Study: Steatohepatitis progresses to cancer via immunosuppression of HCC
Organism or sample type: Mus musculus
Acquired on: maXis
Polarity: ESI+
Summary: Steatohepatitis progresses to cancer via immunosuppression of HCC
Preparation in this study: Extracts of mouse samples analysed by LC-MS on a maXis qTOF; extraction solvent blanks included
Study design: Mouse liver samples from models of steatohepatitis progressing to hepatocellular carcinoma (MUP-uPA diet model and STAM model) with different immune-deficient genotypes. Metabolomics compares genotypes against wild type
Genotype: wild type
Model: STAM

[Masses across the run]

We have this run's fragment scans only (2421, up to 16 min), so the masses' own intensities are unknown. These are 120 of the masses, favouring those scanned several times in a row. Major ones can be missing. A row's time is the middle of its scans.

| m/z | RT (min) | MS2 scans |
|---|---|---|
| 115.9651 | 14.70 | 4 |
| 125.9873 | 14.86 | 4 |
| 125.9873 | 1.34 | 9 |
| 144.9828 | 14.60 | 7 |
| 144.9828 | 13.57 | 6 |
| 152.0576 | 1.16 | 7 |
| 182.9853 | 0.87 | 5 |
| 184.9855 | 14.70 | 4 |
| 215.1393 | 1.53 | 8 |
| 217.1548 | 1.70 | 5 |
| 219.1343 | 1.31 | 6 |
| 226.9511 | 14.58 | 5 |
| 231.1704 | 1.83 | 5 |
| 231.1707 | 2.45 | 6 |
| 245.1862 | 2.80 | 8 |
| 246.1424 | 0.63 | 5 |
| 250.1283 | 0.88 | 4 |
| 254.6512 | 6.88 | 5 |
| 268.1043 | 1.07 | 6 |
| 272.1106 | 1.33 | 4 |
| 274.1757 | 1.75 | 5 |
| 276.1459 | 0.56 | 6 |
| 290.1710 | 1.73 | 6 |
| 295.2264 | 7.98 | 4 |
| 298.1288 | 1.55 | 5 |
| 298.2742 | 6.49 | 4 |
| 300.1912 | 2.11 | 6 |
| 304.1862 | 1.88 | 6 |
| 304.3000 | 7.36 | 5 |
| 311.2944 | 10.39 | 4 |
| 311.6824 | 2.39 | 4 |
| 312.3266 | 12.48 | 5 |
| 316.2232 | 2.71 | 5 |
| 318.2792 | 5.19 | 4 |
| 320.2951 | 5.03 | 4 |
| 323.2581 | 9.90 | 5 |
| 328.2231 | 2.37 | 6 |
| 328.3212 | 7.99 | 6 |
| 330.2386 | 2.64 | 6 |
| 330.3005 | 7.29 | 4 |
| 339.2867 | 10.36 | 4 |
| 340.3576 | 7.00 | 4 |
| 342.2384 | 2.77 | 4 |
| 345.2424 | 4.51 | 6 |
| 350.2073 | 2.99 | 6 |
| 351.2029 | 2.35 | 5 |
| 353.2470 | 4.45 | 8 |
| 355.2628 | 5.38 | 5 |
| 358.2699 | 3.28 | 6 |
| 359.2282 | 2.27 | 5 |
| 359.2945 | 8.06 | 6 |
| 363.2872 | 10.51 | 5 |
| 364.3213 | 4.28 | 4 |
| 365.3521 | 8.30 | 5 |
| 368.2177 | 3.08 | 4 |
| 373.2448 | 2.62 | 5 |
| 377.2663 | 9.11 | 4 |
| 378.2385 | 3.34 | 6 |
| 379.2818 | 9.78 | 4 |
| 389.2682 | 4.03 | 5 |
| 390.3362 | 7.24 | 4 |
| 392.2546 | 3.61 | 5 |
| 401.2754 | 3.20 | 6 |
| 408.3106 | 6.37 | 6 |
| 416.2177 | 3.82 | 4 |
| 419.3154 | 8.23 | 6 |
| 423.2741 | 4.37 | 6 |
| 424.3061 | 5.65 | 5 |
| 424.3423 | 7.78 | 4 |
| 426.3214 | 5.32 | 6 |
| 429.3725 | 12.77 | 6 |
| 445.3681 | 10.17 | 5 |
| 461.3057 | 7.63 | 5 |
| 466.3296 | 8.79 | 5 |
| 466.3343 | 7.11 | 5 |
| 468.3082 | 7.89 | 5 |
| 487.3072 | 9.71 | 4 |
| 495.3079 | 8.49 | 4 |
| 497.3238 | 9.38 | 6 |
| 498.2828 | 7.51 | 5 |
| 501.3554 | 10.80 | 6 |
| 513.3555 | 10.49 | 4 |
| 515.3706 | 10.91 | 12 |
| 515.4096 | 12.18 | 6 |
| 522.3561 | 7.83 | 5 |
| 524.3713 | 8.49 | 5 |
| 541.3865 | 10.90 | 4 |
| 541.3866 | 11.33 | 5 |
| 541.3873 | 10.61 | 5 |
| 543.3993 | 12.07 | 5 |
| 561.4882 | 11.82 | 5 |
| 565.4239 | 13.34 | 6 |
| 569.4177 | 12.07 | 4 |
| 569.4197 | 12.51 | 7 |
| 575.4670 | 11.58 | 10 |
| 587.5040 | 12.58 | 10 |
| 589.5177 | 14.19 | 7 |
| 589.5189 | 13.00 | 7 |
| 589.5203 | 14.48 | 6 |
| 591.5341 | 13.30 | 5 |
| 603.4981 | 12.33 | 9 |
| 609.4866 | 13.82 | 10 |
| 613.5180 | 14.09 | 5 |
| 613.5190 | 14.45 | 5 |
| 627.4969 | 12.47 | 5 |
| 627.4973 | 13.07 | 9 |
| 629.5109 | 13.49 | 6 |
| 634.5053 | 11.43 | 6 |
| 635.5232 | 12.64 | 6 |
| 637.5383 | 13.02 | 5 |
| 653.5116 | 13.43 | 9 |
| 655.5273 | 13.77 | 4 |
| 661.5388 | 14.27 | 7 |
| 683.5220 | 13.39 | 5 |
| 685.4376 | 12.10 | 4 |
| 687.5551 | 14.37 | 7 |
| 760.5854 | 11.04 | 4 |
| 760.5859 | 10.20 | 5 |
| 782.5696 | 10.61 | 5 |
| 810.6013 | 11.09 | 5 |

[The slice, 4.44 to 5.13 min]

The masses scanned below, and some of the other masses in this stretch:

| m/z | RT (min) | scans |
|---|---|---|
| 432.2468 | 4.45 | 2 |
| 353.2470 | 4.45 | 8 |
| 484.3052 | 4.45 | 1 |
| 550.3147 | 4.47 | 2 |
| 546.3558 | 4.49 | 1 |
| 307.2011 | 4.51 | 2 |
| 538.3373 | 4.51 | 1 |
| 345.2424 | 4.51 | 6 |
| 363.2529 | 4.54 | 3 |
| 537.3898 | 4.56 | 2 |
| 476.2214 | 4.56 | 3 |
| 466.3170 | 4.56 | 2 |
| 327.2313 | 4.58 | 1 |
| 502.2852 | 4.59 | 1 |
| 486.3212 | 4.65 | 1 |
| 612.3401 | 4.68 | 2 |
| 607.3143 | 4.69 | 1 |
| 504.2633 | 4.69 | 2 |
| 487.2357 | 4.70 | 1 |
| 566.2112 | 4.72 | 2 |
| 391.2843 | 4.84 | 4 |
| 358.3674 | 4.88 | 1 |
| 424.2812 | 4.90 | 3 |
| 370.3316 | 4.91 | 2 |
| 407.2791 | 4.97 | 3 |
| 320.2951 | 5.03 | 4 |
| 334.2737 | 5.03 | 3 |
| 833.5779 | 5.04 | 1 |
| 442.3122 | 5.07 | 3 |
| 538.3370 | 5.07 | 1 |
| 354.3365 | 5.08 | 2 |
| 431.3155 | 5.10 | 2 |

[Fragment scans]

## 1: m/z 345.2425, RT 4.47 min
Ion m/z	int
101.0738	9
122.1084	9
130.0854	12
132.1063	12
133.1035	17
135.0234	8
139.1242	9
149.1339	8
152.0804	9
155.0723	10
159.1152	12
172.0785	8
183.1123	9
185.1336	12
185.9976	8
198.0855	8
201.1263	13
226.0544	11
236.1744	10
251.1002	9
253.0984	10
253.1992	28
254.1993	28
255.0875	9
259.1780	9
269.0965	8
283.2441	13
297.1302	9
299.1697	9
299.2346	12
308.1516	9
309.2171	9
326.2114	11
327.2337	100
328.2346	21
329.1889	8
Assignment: Ion formula C22H33O3+; adduct and structure open.

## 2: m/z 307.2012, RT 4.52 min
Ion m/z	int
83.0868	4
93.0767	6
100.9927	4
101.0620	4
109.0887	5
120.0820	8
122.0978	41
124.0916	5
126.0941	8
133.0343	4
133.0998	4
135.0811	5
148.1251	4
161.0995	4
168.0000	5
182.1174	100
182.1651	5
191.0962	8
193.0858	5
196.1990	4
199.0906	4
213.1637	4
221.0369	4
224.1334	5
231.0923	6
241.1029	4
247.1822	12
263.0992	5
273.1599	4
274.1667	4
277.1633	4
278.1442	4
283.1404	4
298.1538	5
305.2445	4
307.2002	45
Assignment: Tentative composition C17H27N2O3+.
Fragment ions:
307.2002 C17H27N2O3+ precursor
247.1822 C15H23N2O+
193.0858 C11H13O3+
182.1174 C10H16NO2+
135.0811 C9H11O+
122.0978 C8H12N+
120.0820 C8H10N+

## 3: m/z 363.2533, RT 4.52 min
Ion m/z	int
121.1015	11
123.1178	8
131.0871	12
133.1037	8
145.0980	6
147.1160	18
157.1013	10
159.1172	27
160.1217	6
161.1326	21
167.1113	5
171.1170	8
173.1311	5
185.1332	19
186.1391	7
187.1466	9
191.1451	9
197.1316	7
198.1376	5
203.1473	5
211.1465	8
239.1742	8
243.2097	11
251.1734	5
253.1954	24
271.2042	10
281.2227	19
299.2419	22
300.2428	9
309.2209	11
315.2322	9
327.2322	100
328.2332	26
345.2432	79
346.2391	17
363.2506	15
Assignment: C22H35O4+; most likely C22H34O4 as [M+H]+. No structure assigned.
Fragment ions:
363.2506 C22H35O4+ precursor
345.2432 C22H33O3+
327.2322 C22H31O2+
315.2322 C21H31O2+
309.2209 C22H29O+
253.1954 C19H25+
185.1332 C14H17+
171.1170 C13H15+
161.1326 C12H17+
159.1172 C12H15+
157.1013 C12H13+
123.1178 C9H15+
121.1015 C9H13+
Structure candidates, most likely first:
CC1C(=O)OC2CC3C4CCC5CC(O)C(O)CC5(C)C4CCC3(C)C21 as [M+H]+ 7%
Dinorhyocholic acid, CC(C(=O)O)C1CCC2C3C(O)C(O)C4CC(O)CCC4(C)C3CCC12C as [M+H-H2O]+ 7%
other 86%

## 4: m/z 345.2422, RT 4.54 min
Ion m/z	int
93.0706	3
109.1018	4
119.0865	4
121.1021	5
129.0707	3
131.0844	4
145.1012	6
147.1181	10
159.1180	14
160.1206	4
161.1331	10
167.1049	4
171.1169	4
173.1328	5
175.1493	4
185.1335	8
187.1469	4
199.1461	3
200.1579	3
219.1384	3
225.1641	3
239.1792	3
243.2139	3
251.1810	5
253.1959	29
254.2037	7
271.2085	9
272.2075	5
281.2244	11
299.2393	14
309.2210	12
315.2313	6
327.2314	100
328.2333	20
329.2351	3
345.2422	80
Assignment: Elutes with scan 3, and the two masses fit one molecule, C22H34O4, as [M+H]+ there and [M+H-H2O]+ here. That would make the ion C22H33O3+.
Fragment ions:
345.2422 C22H33O3+ precursor
327.2314 C22H31O2+
315.2313 C21H31O2+
309.2210 C22H29O+
299.2393 C21H31O+
253.1959 C19H25+
251.1810 C19H23+
185.1335 C14H17+
173.1328 C13H17+
161.1331 C12H17+
159.1180 C12H15+
147.1181 C11H15+
145.1012 C11H13+
121.1021 C9H13+
119.0865 C9H11+
109.1018 C8H13+

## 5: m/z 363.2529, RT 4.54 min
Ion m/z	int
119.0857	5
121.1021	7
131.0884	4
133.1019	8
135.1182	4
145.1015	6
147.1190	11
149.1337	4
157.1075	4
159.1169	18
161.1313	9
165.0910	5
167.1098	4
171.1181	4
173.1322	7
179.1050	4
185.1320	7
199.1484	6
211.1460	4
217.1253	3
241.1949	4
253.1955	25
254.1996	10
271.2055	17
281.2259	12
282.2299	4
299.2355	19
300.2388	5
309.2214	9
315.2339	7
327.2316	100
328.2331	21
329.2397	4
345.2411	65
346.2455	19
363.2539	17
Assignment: C22H35O4+; most likely C22H34O4 as [M+H]+. No structure assigned. Likely class: Steroids and steroid derivatives.
Fragment ions:
363.2539 C22H35O4+ precursor
327.2316 C22H31O2+
315.2339 C21H31O2+
309.2214 C22H29O+
281.2259 C21H29+
271.2055 C19H27O+
253.1955 C19H25+
241.1949 C18H25+
199.1484 C15H19+
173.1322 C13H17+
171.1181 C13H15+
165.0910 C10H13O2+
159.1169 C12H15+
145.1015 C11H13+
133.1019 C10H13+
121.1021 C9H13+
119.0857 C9H11+
Structure candidates, most likely first:
CC1C(=O)OC2CC3C4CCC5CC(O)C(O)CC5(C)C4CCC3(C)C21 as [M+H]+ 7%
Dinorhyocholic acid, CC(C(=O)O)C1CCC2C3C(O)C(O)C4CC(O)CCC4(C)C3CCC12C as [M+H-H2O]+ 7%
other 86%

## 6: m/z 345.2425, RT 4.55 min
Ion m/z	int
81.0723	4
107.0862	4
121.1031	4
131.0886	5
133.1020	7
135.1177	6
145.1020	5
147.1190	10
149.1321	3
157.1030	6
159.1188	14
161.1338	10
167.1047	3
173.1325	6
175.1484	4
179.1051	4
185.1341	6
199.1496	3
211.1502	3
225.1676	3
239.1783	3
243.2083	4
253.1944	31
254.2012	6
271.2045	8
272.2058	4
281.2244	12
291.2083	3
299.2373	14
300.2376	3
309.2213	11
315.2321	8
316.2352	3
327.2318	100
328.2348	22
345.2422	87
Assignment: Comes out with scan 3, and together they fit one molecule, C22H34O4, as [M+H]+ there and [M+H-H2O]+ here. The ion is then C22H33O3+.
Fragment ions:
345.2422 C22H33O3+ precursor
327.2318 C22H31O2+
315.2321 C21H31O2+
309.2213 C22H29O+
299.2373 C21H31O+
173.1325 C13H17+
161.1338 C12H17+
145.1020 C11H13+
135.1177 C10H15+
133.1020 C10H13+
Structure candidates for C22H32O3 [M+H]+, most likely first:
Medrysone, CC(=O)C1CCC2C3CC(C)C4=CC(=O)CCC4(C)C3C(O)CC12C 23%
CC12CCC(O)CC1=CCC1C2CCC2(C)C(C(=O)C=CO)CCC12 8%
other 69%

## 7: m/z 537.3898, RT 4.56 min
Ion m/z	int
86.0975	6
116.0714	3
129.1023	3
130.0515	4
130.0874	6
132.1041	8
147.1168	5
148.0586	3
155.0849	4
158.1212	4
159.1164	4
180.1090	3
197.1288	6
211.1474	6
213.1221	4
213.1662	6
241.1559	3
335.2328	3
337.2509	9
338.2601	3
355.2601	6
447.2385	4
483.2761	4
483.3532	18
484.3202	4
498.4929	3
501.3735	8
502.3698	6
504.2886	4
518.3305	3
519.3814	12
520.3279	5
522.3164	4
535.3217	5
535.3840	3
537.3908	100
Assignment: Ion formula C30H53N2O6+; adduct and structure open.

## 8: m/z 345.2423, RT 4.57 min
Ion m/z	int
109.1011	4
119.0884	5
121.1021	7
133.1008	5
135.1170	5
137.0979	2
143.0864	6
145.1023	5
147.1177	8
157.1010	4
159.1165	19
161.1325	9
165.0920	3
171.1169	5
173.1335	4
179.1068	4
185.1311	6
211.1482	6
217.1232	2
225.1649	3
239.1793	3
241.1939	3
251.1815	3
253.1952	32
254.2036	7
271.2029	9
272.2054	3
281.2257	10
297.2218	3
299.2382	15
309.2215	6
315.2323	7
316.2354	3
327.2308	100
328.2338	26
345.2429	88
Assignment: Elutes with scan 3, and together they fit one molecule, C22H34O4, as [M+H]+ there and [M+H-H2O]+ here. That would make the ion C22H33O3+.

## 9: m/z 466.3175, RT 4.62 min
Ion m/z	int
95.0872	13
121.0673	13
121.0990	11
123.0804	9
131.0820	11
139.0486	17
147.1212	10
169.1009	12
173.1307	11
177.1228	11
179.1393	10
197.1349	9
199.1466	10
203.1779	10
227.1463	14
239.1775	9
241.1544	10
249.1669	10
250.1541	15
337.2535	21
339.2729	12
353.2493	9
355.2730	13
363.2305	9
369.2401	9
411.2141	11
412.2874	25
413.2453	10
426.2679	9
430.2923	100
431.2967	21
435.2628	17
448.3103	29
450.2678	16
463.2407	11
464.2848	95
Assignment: Tentative composition C26H44NO6+.

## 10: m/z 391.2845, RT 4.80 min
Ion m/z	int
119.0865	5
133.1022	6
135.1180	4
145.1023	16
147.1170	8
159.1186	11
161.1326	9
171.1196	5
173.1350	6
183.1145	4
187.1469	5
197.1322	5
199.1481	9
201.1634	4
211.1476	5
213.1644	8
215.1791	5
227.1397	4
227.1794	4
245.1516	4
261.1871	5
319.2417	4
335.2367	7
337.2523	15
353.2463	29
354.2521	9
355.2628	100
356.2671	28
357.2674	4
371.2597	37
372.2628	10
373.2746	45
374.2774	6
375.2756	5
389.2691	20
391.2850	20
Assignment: Ion formula C24H39O4+; adduct and structure open. Likely class: Steroids and steroid derivatives.
Fragment ions:
391.2850 C24H39O4+ precursor
373.2746 C24H37O3+
355.2628 C24H35O2+
337.2523 C24H33O+
261.1871 C17H25O2+
227.1794 C17H23+
215.1791 C16H23+
213.1644 C16H21+
199.1481 C15H19+
197.1322 C15H17+
161.1326 C12H17+
147.1170 C11H15+
145.1023 C11H13+
133.1022 C10H13+
119.0865 C9H11+

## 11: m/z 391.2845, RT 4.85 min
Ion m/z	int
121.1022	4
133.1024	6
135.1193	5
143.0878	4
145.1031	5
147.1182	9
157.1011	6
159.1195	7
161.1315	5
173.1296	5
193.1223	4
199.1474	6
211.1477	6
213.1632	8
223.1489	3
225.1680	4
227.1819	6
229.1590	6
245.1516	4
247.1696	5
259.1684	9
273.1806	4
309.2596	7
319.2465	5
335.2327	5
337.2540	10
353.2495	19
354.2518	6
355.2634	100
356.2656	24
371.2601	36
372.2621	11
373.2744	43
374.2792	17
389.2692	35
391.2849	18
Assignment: Ion formula C24H39O4+; adduct and structure open. Likely class: Steroids and steroid derivatives.
Fragment ions:
391.2849 C24H39O4+ precursor
373.2744 C24H37O3+
355.2634 C24H35O2+
337.2540 C24H33O+
309.2596 C23H33+
247.1696 C16H23O2+
229.1590 C16H21O+
211.1477 C16H19+
193.1223 C12H17O2+
157.1011 C12H13+
147.1182 C11H15+
133.1024 C10H13+

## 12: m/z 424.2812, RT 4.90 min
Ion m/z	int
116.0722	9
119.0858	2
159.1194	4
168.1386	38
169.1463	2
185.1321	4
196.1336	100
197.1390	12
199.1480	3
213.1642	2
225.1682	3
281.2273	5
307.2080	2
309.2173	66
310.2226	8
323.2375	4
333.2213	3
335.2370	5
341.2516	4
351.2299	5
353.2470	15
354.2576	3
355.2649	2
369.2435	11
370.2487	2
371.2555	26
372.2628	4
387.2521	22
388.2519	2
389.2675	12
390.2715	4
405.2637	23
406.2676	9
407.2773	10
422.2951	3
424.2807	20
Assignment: C22H38N3O5+; most likely C22H37N3O5 as [M+H]+. No structure assigned.
Fragment ions:
424.2807 C22H38N3O5+ precursor
405.2637 C22H35N3O4+•
389.2675 C22H35N3O3+•
387.2521 C22H33N3O3+•
371.2555 C19H35N2O5+
369.2435 C22H31N3O2+•
353.2470 C22H31N3O+•
351.2299 C19H31N2O4+
309.2173 C17H29N2O3+
281.2273 C21H29+
196.1336 C11H18NO2+
168.1386 C10H18NO+

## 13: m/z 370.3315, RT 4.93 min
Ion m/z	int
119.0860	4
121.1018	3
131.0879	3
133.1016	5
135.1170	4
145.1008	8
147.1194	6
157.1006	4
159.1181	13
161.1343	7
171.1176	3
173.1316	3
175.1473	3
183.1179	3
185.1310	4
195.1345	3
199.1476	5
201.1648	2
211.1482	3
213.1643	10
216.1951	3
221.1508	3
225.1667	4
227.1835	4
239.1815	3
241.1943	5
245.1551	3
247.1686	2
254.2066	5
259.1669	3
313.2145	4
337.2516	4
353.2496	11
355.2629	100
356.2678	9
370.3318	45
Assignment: Fragments with one fitting formula: 159.1181 C12H15+, 145.1008 C11H13+.

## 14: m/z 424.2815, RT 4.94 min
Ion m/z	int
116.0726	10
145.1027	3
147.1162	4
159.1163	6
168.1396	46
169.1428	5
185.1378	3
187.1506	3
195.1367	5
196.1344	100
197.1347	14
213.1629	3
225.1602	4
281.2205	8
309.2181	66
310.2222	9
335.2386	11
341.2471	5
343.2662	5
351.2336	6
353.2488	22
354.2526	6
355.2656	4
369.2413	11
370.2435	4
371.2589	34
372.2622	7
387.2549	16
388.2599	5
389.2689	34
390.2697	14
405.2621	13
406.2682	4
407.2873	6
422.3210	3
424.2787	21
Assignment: C22H38N3O5+; most likely C22H37N3O5 as [M+H]+. No structure assigned.
Fragment ions:
424.2787 C22H38N3O5+ precursor
405.2621 C22H35N3O4+•
389.2689 C22H35N3O3+•
387.2549 C22H33N3O3+•
371.2589 C22H33N3O2+•
369.2413 C19H33N2O5+
353.2488 C22H31N3O+•
309.2181 C17H29N2O3+
196.1344 C11H18NO2+
168.1396 C10H18NO+

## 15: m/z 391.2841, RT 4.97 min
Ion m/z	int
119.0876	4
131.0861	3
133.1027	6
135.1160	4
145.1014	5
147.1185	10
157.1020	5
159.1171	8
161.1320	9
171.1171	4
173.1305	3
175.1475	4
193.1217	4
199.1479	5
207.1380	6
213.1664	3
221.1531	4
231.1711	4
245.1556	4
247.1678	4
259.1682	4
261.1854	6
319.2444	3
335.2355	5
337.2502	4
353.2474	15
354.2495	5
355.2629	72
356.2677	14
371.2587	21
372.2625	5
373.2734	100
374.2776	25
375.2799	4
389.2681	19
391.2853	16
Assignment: Formula C24H40O5, ion [M+H-H2O]+. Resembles cholic acid (CC(CCC(=O)O)C1CCC2C3C(O)CC4CC(O)CCC4(C)C3CC(O)C12C) but not peak for peak; possibly an isomer.
Fragment ions:
391.2853 C24H39O4+ precursor
373.2734 C24H37O3+
355.2629 C24H35O2+
319.2444 C24H31+
245.1556 C16H21O2+
207.1380 C13H19O2+
199.1479 C15H19+
171.1171 C13H15+
159.1171 C12H15+
157.1020 C12H13+
145.1014 C11H13+
131.0861 C10H11+

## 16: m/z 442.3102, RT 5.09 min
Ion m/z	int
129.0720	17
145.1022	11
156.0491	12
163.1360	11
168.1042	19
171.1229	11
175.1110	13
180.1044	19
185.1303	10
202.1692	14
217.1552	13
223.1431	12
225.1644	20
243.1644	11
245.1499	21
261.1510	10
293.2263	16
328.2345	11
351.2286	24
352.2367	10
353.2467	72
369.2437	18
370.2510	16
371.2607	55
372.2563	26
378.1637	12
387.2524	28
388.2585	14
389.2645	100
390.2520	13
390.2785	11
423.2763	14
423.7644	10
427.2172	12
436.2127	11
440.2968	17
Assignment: Fragments with one fitting formula: 145.1022 C11H13+.

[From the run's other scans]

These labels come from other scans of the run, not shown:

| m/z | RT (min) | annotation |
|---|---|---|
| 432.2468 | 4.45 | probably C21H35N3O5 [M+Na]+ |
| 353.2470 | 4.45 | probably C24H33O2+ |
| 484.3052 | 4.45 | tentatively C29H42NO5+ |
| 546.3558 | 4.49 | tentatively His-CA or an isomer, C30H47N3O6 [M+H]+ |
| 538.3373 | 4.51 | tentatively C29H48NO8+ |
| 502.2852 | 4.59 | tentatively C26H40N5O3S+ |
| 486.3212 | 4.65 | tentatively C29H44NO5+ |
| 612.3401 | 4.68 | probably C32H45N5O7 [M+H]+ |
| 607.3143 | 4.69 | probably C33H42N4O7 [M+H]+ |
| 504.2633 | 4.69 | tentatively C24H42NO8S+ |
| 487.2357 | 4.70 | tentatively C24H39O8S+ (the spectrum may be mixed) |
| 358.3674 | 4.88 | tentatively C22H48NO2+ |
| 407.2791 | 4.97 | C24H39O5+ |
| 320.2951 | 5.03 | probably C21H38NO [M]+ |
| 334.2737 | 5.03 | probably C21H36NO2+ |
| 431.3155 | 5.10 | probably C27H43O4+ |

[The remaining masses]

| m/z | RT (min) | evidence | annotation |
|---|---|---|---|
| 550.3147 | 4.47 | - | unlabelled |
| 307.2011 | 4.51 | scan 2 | tentatively C17H27N2O3+ |
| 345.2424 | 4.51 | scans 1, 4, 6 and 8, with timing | probably [M+H-H2O]+ of the molecule that gives 363.2529 (C22H34O4) |
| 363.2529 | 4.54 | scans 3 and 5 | probably C22H34O4 [M+H]+ |
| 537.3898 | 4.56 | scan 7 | probably C30H53N2O6+ |
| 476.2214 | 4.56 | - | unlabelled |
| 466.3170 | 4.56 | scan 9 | tentatively C26H44NO6+ |
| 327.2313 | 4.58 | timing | probably [M+H-2H2O]+ of the molecule that gives 363.2529 (C22H34O4) |
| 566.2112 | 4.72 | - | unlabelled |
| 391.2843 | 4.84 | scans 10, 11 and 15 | tentatively cholic acid or an isomer, C24H40O5 [M+H-H2O]+ |
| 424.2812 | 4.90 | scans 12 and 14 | probably C22H37N3O5 [M+H]+ |
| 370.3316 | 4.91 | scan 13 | unlabelled |
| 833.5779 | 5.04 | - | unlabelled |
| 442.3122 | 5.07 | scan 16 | unlabelled |
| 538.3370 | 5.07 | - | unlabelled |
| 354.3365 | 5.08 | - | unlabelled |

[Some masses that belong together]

- At 4.54 min, 3 masses probably come from one molecule, C22H34O4: 363.2529 [M+H]+, 345.2424 [M+H-H2O]+ and 327.2313 [M+H-2H2O]+.